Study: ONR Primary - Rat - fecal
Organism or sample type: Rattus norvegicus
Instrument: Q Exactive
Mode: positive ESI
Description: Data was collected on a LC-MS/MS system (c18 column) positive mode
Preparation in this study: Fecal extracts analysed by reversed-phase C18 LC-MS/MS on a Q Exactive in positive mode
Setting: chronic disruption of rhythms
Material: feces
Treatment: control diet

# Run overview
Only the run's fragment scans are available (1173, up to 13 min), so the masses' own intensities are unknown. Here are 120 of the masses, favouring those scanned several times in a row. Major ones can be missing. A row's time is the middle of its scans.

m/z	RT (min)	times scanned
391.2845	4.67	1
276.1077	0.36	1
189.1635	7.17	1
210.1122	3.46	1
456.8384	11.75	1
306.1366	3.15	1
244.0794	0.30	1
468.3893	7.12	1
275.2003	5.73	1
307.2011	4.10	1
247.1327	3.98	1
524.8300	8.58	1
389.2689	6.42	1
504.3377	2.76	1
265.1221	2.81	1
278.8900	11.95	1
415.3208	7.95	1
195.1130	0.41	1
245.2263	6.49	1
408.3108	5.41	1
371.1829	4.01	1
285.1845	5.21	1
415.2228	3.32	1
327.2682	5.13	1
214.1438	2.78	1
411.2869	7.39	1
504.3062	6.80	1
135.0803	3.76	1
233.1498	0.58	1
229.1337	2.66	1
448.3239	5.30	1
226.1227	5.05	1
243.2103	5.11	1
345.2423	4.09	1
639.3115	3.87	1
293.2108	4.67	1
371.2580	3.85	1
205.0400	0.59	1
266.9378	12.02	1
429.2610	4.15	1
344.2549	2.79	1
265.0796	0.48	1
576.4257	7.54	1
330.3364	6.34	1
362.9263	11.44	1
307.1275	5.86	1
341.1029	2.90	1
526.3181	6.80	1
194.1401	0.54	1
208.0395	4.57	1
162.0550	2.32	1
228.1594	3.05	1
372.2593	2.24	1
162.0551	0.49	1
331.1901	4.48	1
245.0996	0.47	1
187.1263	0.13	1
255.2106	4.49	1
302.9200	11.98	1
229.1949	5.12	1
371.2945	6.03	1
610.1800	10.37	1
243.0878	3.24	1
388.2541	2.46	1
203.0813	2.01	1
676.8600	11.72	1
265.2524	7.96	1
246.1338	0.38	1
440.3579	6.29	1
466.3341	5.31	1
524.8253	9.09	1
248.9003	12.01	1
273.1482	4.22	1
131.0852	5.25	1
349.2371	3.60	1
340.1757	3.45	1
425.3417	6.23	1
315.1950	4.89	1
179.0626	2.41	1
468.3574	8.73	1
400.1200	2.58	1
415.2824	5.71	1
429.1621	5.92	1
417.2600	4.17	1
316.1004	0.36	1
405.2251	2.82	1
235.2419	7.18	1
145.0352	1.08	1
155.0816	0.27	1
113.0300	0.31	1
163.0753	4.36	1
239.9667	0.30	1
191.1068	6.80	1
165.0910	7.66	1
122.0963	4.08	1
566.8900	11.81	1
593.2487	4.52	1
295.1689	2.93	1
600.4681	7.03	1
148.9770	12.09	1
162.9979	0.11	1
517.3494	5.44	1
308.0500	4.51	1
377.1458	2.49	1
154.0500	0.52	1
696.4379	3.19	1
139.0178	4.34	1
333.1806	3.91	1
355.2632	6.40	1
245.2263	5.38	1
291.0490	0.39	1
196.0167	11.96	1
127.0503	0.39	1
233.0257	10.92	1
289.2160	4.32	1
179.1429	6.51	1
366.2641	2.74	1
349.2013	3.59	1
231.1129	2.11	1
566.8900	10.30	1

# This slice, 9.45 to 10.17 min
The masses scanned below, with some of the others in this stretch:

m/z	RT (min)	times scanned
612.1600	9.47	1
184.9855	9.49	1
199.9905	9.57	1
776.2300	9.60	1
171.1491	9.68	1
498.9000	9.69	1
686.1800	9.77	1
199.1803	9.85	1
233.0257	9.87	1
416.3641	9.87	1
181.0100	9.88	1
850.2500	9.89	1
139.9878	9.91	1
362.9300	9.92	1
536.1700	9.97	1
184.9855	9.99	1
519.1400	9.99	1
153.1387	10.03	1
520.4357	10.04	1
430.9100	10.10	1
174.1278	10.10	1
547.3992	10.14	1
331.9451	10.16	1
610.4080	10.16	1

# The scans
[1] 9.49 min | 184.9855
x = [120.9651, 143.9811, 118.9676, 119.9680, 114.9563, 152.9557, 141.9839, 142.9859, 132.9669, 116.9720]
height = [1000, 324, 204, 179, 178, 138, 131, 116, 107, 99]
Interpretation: Likely inorganic or metal-containing ion. Estimated probability 0.80.

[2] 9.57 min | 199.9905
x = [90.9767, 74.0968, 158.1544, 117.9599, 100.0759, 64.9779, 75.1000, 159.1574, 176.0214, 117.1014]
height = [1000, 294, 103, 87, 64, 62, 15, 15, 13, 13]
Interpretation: Likely inorganic or metal-containing ion. Estimated probability 0.80.

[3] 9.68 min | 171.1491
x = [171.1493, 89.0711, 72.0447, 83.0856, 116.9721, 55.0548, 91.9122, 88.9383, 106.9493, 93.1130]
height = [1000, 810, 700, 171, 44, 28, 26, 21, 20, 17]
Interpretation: Ion C9H19N2O+, likely [M+H]+ of C9H18N2O; structure open. Estimated probability 0.90.
Possible structures for C9H18N2O [M+H]+ (probability): 3-Cyclohexyl-1,1-dimethylurea, CN(C)C(=O)NC1CCCCC1: 28%; none of these: 72%
Peak assignments: m/z 72.0447 C3H6NO+; m/z 83.0856 C6H11+; m/z 89.0711 C3H9N2O+; m/z 171.1493 C9H19N2O+ precursor

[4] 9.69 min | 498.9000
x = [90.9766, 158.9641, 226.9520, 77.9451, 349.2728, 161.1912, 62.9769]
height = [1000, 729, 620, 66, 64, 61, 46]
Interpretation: Likely salt cluster ion. Estimated probability 0.96.

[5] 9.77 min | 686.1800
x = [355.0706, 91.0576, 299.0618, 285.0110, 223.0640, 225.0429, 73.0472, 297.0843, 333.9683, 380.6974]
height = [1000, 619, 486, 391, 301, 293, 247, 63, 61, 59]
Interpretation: Likely siloxane background ion. Estimated probability 0.95.

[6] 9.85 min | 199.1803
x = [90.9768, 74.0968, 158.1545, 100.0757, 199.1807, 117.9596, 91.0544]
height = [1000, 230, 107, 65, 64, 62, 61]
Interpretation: Tentative composition C11H23N2O+. Some main peaks are unassigned, so the spectrum may be mixed.

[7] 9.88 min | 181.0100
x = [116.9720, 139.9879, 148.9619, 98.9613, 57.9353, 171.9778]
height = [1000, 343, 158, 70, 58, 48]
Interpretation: Likely inorganic or metal-containing ion. Estimated probability 0.80.

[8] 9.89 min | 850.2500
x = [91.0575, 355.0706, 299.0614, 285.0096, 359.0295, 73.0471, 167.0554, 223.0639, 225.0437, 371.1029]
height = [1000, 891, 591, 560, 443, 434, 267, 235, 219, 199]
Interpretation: Likely siloxane background ion. Estimated probability 0.95.

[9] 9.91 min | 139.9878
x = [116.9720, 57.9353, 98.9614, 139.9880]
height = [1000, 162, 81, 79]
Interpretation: Likely inorganic or metal-containing ion. Estimated probability 0.80.

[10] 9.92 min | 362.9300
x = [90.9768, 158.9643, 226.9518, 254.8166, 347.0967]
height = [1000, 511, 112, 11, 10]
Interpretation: Likely salt cluster ion. Estimated probability 0.97.

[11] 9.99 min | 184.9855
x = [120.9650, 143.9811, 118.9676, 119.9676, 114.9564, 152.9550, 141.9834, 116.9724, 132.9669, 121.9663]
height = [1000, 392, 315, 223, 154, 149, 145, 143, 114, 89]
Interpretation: Likely inorganic or metal-containing ion. Estimated probability 0.80.

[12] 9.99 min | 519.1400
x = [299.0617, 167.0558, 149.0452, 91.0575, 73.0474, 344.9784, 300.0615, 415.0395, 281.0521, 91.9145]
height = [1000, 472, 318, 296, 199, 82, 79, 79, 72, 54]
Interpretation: Likely siloxane background ion. Estimated probability 0.95.

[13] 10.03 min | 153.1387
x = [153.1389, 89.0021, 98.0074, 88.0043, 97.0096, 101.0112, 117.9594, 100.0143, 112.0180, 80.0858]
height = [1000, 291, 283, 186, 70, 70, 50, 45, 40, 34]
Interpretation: Tentative composition C9H17N2+. This scan alone may not settle the call.

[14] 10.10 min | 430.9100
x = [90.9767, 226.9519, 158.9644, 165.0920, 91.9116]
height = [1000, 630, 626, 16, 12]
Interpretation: Likely salt cluster ion. Estimated probability 0.80.

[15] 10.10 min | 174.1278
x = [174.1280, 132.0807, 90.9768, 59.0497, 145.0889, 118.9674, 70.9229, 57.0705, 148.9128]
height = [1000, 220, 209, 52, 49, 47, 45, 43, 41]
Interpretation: Tentative composition C12H16N+.

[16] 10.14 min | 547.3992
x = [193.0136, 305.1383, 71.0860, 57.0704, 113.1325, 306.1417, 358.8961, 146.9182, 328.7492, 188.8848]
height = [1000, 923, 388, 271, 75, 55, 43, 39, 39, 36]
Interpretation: Ion C33H55O6+, likely [M+H]+ of C33H54O6; structure open. Estimated probability 1.00. Likely class: Benzene and substituted derivatives.
Peak assignments: m/z 57.0704 C4H9+; m/z 71.0860 C5H11+; m/z 113.1325 C8H17+; m/z 193.0136 C9H5O5+; m/z 305.1383 C17H21O5+

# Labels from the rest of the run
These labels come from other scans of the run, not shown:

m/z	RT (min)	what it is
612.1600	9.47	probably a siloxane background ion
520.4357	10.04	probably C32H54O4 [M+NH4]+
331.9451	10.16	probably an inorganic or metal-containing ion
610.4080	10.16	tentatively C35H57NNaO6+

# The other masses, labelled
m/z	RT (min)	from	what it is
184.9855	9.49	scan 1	probably an inorganic or metal-containing ion
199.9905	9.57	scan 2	probably an inorganic or metal-containing ion
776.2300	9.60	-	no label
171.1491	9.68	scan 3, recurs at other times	probably C9H18N2O [M+H]+ (perhaps background, or a peak's tail)
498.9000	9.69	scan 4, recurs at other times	probably a salt cluster ion (perhaps background, or a peak's tail)
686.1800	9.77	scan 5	probably a siloxane background ion
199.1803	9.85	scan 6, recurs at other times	tentatively C11H23N2O+ (the spectrum may be mixed) (perhaps background, or a peak's tail)
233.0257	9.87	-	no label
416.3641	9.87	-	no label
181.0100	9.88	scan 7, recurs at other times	probably an inorganic or metal-containing ion (perhaps background, or a peak's tail)
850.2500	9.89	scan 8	probably a siloxane background ion
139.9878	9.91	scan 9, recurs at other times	probably an inorganic or metal-containing ion (perhaps background, or a peak's tail)
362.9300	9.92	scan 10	probably a salt cluster ion
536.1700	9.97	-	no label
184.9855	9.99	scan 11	probably an inorganic or metal-containing ion
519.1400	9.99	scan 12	probably a siloxane background ion
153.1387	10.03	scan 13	tentatively C9H17N2+
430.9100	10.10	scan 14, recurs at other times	probably a salt cluster ion (perhaps background, or a peak's tail)
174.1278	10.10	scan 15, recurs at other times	tentatively C12H16N+ (perhaps background, or a peak's tail)
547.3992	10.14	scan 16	probably C33H54O6 [M+H]+